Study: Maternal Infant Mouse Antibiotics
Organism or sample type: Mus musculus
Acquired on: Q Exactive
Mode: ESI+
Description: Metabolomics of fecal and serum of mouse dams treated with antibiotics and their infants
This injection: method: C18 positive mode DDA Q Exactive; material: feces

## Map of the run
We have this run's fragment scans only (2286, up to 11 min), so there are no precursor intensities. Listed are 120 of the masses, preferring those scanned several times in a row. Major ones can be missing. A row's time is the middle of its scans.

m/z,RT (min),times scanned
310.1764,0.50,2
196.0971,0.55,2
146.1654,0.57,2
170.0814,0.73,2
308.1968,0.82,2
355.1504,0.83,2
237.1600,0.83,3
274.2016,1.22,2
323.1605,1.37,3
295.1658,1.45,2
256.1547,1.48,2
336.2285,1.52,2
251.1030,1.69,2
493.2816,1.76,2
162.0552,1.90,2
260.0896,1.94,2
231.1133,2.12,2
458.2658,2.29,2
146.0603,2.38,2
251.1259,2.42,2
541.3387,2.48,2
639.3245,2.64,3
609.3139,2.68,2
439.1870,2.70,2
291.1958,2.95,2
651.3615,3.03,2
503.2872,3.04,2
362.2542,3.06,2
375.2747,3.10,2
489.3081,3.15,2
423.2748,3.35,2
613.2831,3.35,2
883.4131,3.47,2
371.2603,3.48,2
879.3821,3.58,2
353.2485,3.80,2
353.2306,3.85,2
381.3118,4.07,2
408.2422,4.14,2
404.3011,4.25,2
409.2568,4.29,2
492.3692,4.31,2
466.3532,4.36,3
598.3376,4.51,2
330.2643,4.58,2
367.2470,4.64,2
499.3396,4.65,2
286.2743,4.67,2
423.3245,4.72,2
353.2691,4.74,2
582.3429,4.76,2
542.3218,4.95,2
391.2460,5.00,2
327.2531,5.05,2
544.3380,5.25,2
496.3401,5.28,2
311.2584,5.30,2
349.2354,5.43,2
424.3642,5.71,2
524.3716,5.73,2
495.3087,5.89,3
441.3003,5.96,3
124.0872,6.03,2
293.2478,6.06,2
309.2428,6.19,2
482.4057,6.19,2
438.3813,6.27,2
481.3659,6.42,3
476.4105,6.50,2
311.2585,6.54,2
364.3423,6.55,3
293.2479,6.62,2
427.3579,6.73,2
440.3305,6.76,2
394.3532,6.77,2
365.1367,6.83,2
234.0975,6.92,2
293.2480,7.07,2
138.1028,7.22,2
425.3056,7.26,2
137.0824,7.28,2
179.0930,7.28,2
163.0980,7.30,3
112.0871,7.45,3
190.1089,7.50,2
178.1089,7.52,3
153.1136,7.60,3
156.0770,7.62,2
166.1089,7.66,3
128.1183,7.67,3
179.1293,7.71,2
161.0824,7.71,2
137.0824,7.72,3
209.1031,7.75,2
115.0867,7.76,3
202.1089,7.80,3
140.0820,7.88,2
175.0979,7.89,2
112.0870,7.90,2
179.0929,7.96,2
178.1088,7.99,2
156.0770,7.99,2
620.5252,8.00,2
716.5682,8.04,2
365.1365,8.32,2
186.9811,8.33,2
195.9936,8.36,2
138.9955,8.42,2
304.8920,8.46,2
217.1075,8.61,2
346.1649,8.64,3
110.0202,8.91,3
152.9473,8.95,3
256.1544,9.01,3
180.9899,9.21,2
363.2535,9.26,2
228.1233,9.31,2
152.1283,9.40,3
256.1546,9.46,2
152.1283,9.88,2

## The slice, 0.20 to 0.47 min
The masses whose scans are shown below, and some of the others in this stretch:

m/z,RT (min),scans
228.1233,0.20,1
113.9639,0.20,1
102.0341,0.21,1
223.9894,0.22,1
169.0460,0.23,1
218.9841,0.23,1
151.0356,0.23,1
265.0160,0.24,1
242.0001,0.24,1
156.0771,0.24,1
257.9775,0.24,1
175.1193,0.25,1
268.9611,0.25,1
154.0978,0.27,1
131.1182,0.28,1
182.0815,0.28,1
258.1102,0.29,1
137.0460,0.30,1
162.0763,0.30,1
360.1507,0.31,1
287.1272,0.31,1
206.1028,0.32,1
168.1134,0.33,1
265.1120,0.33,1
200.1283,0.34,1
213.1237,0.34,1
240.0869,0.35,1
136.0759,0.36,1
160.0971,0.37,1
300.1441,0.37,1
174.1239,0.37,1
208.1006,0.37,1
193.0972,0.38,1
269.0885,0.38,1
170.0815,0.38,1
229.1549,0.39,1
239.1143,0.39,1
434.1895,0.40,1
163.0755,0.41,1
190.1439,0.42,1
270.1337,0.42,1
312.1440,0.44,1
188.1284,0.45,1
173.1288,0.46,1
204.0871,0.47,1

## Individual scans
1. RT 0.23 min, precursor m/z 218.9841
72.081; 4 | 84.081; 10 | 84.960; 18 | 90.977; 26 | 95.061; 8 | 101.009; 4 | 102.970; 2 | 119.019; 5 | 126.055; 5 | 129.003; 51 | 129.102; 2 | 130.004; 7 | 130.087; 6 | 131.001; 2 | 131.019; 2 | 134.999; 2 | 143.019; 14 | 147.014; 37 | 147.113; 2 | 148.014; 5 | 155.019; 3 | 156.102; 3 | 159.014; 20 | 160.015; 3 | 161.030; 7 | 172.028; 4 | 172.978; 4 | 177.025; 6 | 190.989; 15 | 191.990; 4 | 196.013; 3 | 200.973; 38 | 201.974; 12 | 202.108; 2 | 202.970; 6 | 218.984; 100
Best ion formula, uncertain: C7H4N2NaO3S+. This spectrum alone may not be enough to confirm it.

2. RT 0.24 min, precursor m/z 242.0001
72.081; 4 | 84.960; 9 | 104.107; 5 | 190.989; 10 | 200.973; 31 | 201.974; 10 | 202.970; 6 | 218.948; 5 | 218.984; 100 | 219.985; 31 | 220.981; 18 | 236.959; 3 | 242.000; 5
Reads as inorganic or metal-containing ion. (p = 0.80)

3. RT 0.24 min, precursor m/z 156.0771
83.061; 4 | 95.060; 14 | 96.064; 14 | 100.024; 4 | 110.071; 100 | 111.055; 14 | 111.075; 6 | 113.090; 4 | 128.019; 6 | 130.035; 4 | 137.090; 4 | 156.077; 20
[M+H]+ of C6H9N3O2, probably histidine, NC(Cc1c[nH]cn1)C(=O)O. (p = 0.85).
Assigned peaks: 156.077 = precursor; 111.055 = C5H7N2O+ (CH3NO lost); 110.071 = C5H8N3+ histidine immonium; 95.060 = C5H7N2+ (CH3NO2 lost)
Ranked candidates for C6H9N3O2 [M+H]+: 85% histidine, NC(Cc1c[nH]cn1)C(=O)O; 15% something else

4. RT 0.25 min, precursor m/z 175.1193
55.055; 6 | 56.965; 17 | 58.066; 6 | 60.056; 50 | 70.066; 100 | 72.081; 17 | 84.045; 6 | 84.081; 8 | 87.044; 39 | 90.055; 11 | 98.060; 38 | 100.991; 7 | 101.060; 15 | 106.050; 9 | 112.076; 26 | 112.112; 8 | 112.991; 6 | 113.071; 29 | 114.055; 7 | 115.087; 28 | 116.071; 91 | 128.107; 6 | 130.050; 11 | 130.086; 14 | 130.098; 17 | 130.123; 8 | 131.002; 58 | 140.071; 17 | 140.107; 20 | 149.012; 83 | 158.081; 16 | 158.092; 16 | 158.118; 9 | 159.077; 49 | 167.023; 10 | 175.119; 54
[M+H]+ of C6H14N4O2; best candidate, uncertain: Arginine, NC(N)=NCCCC(N)C(=O)O. (p = 0.58).
Assigned peaks: 175.119 = precursor; 158.092 = C6H12N3O2+ (NH3 lost); 130.098 = C5H12N3O+ (CH3NO lost); 116.071 = C5H10NO2+ (CH5N3 lost); 115.087 = C5H11N2O+ (CH4N2O lost); 114.055 = C5H8NO2+ (CH7N3 lost); 113.071 = C5H9N2O+ (CH6N2O lost); 98.060 = C5H8NO+ (CH7N3O lost); 90.055 = C3H8NO2+ (C3H7N3 lost); 87.044 = C4H7O2+ (C2H8N4 lost); 84.081 = C5H10N+ (CH5N3O2 lost); 84.045 = C4H6NO+ (C2H9N3O lost); 72.081 = C4H10N+; 70.066 = C4H8N+; 58.066 = C3H8N+; 55.055 = C4H7+
Ranked candidates for C6H14N4O2 [M+H]+: 58% Arginine, NC(N)=NCCCC(N)C(=O)O; 3% 5-amino-2-(diaminomethylideneamino)pentanoic acid, NCCCC(N=C(N)N)C(=O)O; 39% something else

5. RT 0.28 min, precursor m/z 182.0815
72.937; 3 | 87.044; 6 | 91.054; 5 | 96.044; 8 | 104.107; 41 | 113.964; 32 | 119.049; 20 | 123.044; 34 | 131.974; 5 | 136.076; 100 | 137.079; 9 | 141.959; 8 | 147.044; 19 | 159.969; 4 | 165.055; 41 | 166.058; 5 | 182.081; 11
[M+H]+ of C9H11NO3, probably Tyrosine, NC(Cc1ccc(O)cc1)C(=O)O. (p = 0.86). Likely class: Carboxylic acids and derivatives.
Assigned peaks: 182.081 = precursor; 165.055 = C9H9O3+ (NH3 lost); 147.044 = C9H7O2+ (H2O + NH3 lost); 136.076 = C8H10NO+ tyrosine immonium; 123.044 = C7H7O2+ (C2H5NO lost); 119.049 = C8H7O+ (CH5NO2 lost); 96.044 = C5H6NO+ (C4H6O2 lost); 91.054 = C7H7+ benzyl/tropylium; 87.044 = C4H7O2+ (C5H5NO lost)
Ranked candidates for C9H11NO3 [M+H]+: 86% Tyrosine, NC(Cc1ccc(O)cc1)C(=O)O; 14% something else

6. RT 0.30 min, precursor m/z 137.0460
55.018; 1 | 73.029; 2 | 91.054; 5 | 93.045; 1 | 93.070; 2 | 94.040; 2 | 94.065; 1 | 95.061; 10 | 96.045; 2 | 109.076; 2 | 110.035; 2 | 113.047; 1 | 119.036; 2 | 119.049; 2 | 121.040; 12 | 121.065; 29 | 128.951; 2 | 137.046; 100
Best ion formula, uncertain: C5H5N4O+.

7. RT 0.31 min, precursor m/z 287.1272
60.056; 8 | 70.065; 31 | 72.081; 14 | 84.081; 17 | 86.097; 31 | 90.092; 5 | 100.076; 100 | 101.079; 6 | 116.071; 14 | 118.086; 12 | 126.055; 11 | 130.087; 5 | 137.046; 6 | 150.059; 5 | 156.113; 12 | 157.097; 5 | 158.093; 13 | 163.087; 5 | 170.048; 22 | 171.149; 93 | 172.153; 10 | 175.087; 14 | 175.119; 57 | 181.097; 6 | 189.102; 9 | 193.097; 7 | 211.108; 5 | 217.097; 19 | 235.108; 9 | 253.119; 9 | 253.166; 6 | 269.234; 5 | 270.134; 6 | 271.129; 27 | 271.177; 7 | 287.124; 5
Fragments with one fitting formula: 171.149 C9H19N2O+, 158.093 C6H12N3O2+, 156.113 C7H14N3O+, 137.046 C5H5N4O+, 130.087 C6H12NO2+, 126.055 C6H8NO2+, 118.086 C5H12NO2+, 116.071 C5H10NO2+, 100.076 C5H10NO+, 86.097 C5H12N+, 84.081 C5H10N+, 72.081 C4H10N+, 70.065 C4H8N+. Ranked ion formulas (unconfirmed): C12H20ClN4O2+ 0.10. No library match.

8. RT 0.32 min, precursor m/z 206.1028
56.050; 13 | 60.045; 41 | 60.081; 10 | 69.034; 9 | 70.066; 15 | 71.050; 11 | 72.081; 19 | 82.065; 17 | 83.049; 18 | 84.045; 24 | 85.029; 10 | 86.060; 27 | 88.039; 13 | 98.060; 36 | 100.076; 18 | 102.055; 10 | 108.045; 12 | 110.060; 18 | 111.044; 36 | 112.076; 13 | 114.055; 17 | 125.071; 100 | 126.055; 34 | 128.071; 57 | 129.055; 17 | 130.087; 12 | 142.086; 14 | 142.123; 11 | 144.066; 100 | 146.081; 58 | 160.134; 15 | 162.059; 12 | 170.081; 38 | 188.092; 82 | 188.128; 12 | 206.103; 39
Composition C8H16NO5+; not identified further. (p = 1.00).
Assigned peaks: 206.103 = precursor; 188.092 = C8H14NO4+ (H2O lost); 170.081 = C8H12NO3+ (2 H2O lost); 146.081 = C6H12NO3+ (C2H4O2 lost); 144.066 = C6H10NO3+ (C2H6O2 lost); 142.086 = C7H12NO2+ (CH2O2 + H2O lost); 130.087 = C6H12NO2+ (C2H4O3 lost); 129.055 = C6H9O3+ (C2H7NO2 lost); 128.071 = C6H10NO2+ (C2H6O3 lost); 126.055 = C6H8NO2+; 114.055 = C5H8NO2+ (C3H8O3 lost); 112.076 = C6H10NO+ (C2H6O4 lost); 111.044 = C6H7O2+; 110.060 = C6H8NO+; 108.045 = C6H6NO+; 102.055 = C4H8NO2+; 100.076 = C5H10NO+; 98.060 = C5H8NO+; 88.039 = C3H6NO2+; 86.060 = C4H8NO+; 85.029 = C4H5O2+; 84.045 = C4H6NO+; 83.049 = C5H7O+; 82.065 = C5H8N+; 72.081 = C4H10N+; 71.050 = C4H7O+; 70.066 = C4H8N+; 69.034 = C4H5O+; 60.081 = C3H10N+; 60.045 = C2H6NO+; 56.050 = C3H6N+

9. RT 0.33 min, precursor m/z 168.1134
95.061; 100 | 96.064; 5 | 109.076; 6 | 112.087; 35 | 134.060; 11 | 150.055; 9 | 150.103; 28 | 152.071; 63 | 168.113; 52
Tentatively N-[2-(1H-imidazol-5-yl)ethyl]propanamide, CCC(=O)NCCc1cnc[nH]1 or a related isomer (C8H13N3O, [M+H]+). The candidate was generated in silico. (p = 0.73). Likely class: Azoles.
Assigned peaks: 168.113 = precursor; 150.103 = C8H12N3+ (H2O lost); 112.087 = C5H10N3+ (C3H4O lost); 109.076 = C6H9N2+ (C2H5NO lost); 95.061 = C5H7N2+ (C3H7NO lost)

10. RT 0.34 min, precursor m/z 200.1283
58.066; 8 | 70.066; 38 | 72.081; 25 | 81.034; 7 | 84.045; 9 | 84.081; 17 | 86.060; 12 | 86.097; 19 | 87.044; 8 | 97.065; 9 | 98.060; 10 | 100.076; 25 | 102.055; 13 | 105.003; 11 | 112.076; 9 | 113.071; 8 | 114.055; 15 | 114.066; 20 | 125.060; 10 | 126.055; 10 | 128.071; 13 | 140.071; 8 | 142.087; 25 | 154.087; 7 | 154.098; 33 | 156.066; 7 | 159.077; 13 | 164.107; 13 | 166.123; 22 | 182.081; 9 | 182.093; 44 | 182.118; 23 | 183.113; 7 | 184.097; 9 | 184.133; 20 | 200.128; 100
Ion C10H18NO3+, likely [M+H]+ of C10H17NO3; structure open. (p = 0.74).
Assigned peaks: 200.128 = precursor; 184.097 = C9H14NO3+ (CH4 lost); 182.118 = C10H16NO2+ (H2O lost); 164.107 = C10H14NO+ (2 H2O lost); 156.066 = C7H10NO3+ (C3H8 lost); 154.087 = C8H12NO2+ (C2H6O lost); 142.087 = C7H12NO2+ (C3H6O lost); 140.071 = C7H10NO2+ (C3H8O lost); 128.071 = C6H10NO2+ (C4H8O lost); 126.055 = C6H8NO2+ (C4H10O lost); 125.060 = C7H9O2+ (C3H9NO lost); 114.055 = C5H8NO2+ (C5H10O lost); 112.076 = C6H10NO+ (C4H8O2 lost); 102.055 = C4H8NO2+ (C6H10O lost); 100.076 = C5H10NO+; 98.060 = C5H8NO+; 97.065 = C6H9O+; 87.044 = C4H7O2+; 86.097 = C5H12N+; 86.060 = C4H8NO+; 84.081 = C5H10N+; 84.045 = C4H6NO+; 81.034 = C5H5O+; 72.081 = C4H10N+; 70.066 = C4H8N+; 58.066 = C3H8N+

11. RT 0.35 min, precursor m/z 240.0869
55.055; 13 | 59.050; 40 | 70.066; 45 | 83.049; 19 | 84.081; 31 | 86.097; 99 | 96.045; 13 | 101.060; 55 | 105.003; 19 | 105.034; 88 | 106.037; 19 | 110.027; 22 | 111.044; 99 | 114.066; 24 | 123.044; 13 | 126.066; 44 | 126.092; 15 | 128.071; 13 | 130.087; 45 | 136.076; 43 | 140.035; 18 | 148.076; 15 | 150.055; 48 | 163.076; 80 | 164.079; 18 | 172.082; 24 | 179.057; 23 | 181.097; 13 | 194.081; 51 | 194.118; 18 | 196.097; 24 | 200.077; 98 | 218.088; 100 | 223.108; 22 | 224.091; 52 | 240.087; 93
Ion C11H14NO5+, likely [M+H]+ of C11H13NO5; structure open. (p = 0.75).
Assigned peaks: 240.087 = precursor; 196.097 = C10H14NO3+ (CO2 lost); 194.081 = C10H12NO3+ (CH2O2 lost); 163.076 = C10H11O2+ (CH3NO3 lost); 150.055 = C8H8NO2+ (C3H6O3 lost); 148.076 = C9H10NO+ (C2H4O4 lost); 140.035 = C6H6NO3+; 136.076 = C8H10NO+; 126.092 = C7H12NO+; 123.044 = C7H7O2+; 111.044 = C6H7O2+; 105.034 = C7H5O+; 101.060 = C5H9O2+; 96.045 = C5H6NO+; 84.081 = C5H10N+; 83.049 = C5H7O+; 70.066 = C4H8N+; 59.050 = C3H7O+; 55.055 = C4H7+

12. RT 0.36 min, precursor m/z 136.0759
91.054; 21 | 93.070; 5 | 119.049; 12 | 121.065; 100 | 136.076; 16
Composition C8H10NO+; not identified further.

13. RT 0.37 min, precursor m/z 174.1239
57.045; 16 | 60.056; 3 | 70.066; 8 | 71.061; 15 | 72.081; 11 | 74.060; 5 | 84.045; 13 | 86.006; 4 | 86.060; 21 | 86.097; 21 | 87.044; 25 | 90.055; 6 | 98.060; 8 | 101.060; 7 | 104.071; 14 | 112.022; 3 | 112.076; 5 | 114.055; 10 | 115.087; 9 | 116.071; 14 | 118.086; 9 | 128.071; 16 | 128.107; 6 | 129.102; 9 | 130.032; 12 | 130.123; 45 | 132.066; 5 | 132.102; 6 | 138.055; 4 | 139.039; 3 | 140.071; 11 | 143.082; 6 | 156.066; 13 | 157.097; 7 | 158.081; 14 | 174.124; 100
Ion C7H16N3O2+, likely [M+H]+ of C7H15N3O2; structure open. (p = 0.81).
Assigned peaks: 174.124 = precursor; 157.097 = C7H13N2O2+ (NH3 lost); 143.082 = C6H11N2O2+ (CH5N lost); 132.102 = C6H14NO2+ (CH2N2 lost); 129.102 = C6H13N2O+ (CH3NO lost); 128.071 = C6H10NO2+ (CH6N2 lost); 118.086 = C5H12NO2+ (C2H4N2 lost); 116.071 = C5H10NO2+ (C2H6N2 lost); 115.087 = C5H11N2O+ (C2H5NO lost); 114.055 = C5H8NO2+ (C2H8N2 lost); 112.076 = C6H10NO+ (CH6N2O lost); 104.071 = C4H10NO2+ (C3H6N2 lost); 101.060 = C5H9O2+ (C2H7N3 lost); 98.060 = C5H8NO+ (C2H8N2O lost); 90.055 = C3H8NO2+ (C4H8N2 lost); 87.044 = C4H7O2+ (C3H9N3 lost); 86.097 = C5H12N+ (C2H4N2O2 lost); 86.060 = C4H8NO+ (C3H8N2O lost); 84.045 = C4H6NO+ (C3H10N2O lost); 74.060 = C3H8NO+; 72.081 = C4H10N+; 71.061 = C3H7N2+; 70.066 = C4H8N+; 57.045 = C2H5N2+

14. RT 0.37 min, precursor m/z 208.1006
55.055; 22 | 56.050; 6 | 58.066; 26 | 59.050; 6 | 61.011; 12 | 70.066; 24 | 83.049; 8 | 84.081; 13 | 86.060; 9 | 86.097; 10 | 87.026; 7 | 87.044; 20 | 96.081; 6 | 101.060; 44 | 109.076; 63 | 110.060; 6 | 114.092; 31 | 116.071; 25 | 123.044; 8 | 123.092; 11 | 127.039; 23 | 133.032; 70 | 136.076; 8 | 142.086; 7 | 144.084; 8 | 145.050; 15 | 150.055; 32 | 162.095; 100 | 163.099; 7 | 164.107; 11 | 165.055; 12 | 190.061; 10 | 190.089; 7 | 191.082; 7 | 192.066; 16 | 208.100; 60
Ion C8H18NO3S+, likely [M+H]+ of C8H17NO3S; structure open. (p = 0.77). Likely class: Carboxylic acids and derivatives.
Assigned peaks: 208.100 = precursor; 190.089 = C8H16NO2S+ (H2O lost); 162.095 = C7H16NOS+ (CH2O2 lost); 144.084 = C7H14NS+ (CH2O2 + H2O lost); 142.086 = C7H12NO2+; 136.076 = C8H10NO+; 133.032 = C5H9O2S+ (C3H9NO lost); 116.071 = C5H10NO2+ (C3H8OS lost); 114.092 = C6H12NO+ (C2H6O2S lost); 110.060 = C6H8NO+; 101.060 = C5H9O2+; 96.081 = C6H10N+; 87.044 = C4H7O2+; 87.026 = C4H7S+; 86.097 = C5H12N+; 86.060 = C4H8NO+; 84.081 = C5H10N+; 83.049 = C5H7O+; 70.066 = C4H8N+; 61.011 = C2H5S+; 59.050 = C3H7O+; 58.066 = C3H8N+; 56.050 = C3H6N+; 55.055 = C4H7+
Ranked candidates for C8H17NO3S [M+H]+: 39% 2-(3-hydroxypropylamino)-4-methylsulfanylbutanoic acid, CSCCC(NCCCO)C(=O)O; 6% 2-(2-methoxyethylamino)-4-methylsulfanylbutanoic acid, COCCNC(CCSC)C(=O)O; 55% something else

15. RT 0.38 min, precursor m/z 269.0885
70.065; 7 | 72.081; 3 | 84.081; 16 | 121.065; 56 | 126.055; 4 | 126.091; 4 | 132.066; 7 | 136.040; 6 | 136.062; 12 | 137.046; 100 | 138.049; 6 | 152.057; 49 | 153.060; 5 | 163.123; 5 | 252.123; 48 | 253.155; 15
[M+H]+ of C10H12N4O5; best candidate, uncertain: Inosine, O=c1nc[nH]c2c1ncn2C1OC(CO)C(O)C1O. (p = 0.57). Likely class: Purine nucleosides.
Assigned peaks: 137.046 = C5H5N4O+; 136.040 = C7H6NO2+; 132.066 = C5H10NO3+; 126.055 = C6H8NO2+; 121.065 = C8H9O+; 84.081 = C5H10N+; 70.065 = C4H8N+
Ranked candidates for C10H12N4O5 [M+H]+: 57% Inosine, O=c1nc[nH]c2c1ncn2C1OC(CO)C(O)C1O; 15% Allopurinol riboside, OCC1OC(n2ncc3c(O)ncnc32)C(O)C1O; 28% something else

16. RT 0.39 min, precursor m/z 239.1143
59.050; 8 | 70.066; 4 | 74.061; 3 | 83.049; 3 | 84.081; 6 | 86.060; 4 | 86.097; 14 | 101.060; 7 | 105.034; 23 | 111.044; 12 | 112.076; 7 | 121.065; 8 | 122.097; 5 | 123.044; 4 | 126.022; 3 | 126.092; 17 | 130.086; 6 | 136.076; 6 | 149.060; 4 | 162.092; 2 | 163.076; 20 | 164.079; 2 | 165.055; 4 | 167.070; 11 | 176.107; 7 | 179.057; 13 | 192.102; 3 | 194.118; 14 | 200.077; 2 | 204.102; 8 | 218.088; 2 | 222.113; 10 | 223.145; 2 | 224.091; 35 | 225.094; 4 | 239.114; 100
Best ion formula, uncertain: C10H15N4O3+. This spectrum alone may not be enough to confirm it. (p = 0.62).
Assigned peaks: 239.114 = precursor; 224.091 = C9H12N4O3+•; 179.057 = C7H7N4O2+ (C3H8O lost); 136.076 = C8H10NO+; 130.086 = C6H12NO2+; 126.092 = C7H12NO+; 123.044 = C7H7O2+; 122.097 = C8H12N+; 121.065 = C8H9O+; 112.076 = C6H10NO+; 111.044 = C6H7O2+; 105.034 = C7H5O+; 101.060 = C5H9O2+; 86.097 = C5H12N+; 86.060 = C4H8NO+; 84.081 = C5H10N+; 83.049 = C5H7O+; 74.061 = C3H8NO+; 70.066 = C4H8N+; 59.050 = C3H7O+

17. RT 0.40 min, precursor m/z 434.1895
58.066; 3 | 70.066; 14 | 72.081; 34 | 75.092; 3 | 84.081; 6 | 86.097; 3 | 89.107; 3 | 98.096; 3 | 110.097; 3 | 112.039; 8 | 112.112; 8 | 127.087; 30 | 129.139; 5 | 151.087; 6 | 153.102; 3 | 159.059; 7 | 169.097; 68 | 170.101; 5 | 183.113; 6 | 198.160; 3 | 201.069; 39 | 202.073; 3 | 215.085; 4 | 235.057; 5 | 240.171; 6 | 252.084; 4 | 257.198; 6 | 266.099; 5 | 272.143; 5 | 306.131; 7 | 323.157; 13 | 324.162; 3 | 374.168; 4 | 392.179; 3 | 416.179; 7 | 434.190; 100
Ion C17H32N5O4S2+, likely [M+H]+ of C17H31N5O4S2; structure open. (p = 0.87). Likely class: Carboxylic acids and derivatives.
Assigned peaks: 434.190 = precursor; 416.179 = C17H30N5O3S2+ (H2O lost); 392.179 = C15H30N5O3S2+ (C2H2O lost); 374.168 = C15H28N5O2S2+ (C2H4O2 lost); 323.157 = C12H27N4O2S2+; 306.131 = C12H24N3O2S2+; 272.143 = C12H22N3O2S+; 266.099 = C9H20N3O2S2+; 257.198 = C12H25N4O2+; 240.171 = C12H22N3O2+; 198.160 = C10H20N3O+; 183.113 = C9H15N2O2+; 169.097 = C8H13N2O2+; 159.059 = C6H11N2OS+; 153.102 = C8H13N2O+; 151.087 = C8H11N2O+; 129.139 = C7H17N2+; 127.087 = C6H11N2O+; 112.112 = C7H14N+; 112.039 = C5H6NO2+; 110.097 = C7H12N+; 89.107 = C4H13N2+; 86.097 = C5H12N+; 84.081 = C5H10N+; 75.092 = C3H11N2+; 72.081 = C4H10N+; 70.066 = C4H8N+; 58.066 = C3H8N+

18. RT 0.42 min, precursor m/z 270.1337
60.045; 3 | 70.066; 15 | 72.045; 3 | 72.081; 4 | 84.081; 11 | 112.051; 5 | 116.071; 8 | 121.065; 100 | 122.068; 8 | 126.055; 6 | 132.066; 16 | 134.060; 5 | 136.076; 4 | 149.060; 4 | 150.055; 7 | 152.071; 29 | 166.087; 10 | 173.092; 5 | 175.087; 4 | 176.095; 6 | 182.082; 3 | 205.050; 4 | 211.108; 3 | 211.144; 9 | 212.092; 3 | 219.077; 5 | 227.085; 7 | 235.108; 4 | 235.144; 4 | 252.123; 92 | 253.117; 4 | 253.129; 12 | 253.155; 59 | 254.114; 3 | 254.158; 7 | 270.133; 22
Mass differences fit H2O to 252.123. Fragments with one fitting formula: 166.087 C9H12NO2+, 152.071 C8H10NO2+, 132.066 C5H10NO3+, 126.055 C6H8NO2+, 121.065 C8H9O+, 116.071 C5H10NO2+, 84.081 C5H10N+, 70.066 C4H8N+. No confident formula. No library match.

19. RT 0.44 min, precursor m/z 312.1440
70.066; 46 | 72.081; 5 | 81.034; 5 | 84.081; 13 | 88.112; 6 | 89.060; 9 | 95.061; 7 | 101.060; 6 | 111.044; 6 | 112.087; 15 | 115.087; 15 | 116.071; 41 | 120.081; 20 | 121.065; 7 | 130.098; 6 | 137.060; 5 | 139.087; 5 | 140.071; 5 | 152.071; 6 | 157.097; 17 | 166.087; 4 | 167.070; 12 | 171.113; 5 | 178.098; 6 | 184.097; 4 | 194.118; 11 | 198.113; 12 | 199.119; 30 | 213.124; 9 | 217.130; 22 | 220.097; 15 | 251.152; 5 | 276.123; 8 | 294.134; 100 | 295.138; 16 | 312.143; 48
Mass differences fit H2O to 294.134. Ranked ion formulas (unconfirmed): C15H22NO6+ 0.89. Top candidate: [M+H]+ of C15H21NO6. If C15H22NO6+: peaks explained: 294.134 C15H20NO5+, 276.123 C15H18NO4+, 220.097 C12H14NO3+, 198.113 C10H16NO3+, 194.118 C11H16NO2+, 184.097 C9H14NO3+, 167.070 C9H11O3+, 166.087 C9H12NO2+, 152.071 C8H10NO2+, 140.071 C7H10NO2+, 137.060 C8H9O2+, 121.065 C8H9O+, 120.081 C8H10N+, 116.071 C5H10NO2+, 111.044 C6H7O2+, 101.060 C5H9O2+, 89.060 C4H9O2+, 88.112 C5H14N+, 84.081 C5H10N+, 81.034 C5H5O+, 72.081 C4H10N+, 70.066 C4H8N+. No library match.

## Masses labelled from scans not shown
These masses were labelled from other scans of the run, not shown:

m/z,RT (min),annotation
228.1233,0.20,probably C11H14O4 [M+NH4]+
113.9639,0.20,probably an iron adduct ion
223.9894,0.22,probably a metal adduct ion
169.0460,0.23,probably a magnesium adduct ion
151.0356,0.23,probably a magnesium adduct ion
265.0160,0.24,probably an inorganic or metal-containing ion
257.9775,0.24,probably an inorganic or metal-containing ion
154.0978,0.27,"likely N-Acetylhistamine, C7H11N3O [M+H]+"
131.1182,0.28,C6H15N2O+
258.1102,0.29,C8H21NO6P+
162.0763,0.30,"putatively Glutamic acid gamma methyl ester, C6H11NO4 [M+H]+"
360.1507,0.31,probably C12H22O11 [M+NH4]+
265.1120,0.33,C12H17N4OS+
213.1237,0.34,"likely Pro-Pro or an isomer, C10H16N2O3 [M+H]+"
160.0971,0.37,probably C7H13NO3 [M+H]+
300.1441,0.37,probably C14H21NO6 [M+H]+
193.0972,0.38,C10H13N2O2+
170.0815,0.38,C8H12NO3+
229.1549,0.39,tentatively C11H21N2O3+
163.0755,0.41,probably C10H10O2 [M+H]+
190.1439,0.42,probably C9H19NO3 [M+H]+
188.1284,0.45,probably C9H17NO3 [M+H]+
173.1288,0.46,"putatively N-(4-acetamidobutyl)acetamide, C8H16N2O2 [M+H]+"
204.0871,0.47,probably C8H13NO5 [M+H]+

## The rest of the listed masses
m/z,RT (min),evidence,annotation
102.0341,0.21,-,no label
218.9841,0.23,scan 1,tentatively C7H4N2NaO3S+
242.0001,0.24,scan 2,probably an inorganic or metal-containing ion
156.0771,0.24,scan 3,"likely histidine, C6H9N3O2 [M+H]+"
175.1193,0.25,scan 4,"tentatively Arginine, C6H14N4O2 [M+H]+"
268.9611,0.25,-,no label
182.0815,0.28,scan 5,"likely Tyrosine, C9H11NO3 [M+H]+"
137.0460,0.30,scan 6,tentatively C5H5N4O+
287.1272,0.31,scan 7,no label
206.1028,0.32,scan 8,C8H16NO5+
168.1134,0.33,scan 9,"tentatively N-[2-(1H-imidazol-5-yl)ethyl]propanamide or an isomer, C8H13N3O [M+H]+"
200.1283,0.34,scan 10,probably C10H17NO3 [M+H]+
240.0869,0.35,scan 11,probably C11H13NO5 [M+H]+
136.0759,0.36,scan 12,probably C8H10NO+
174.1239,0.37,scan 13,probably C7H15N3O2 [M+H]+
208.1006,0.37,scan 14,probably C8H17NO3S [M+H]+
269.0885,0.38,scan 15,"tentatively Inosine, C10H12N4O5 [M+H]+"
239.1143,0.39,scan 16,tentatively C10H15N4O3+
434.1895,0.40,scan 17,probably C17H31N5O4S2 [M+H]+
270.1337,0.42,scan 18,no label
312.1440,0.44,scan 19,no label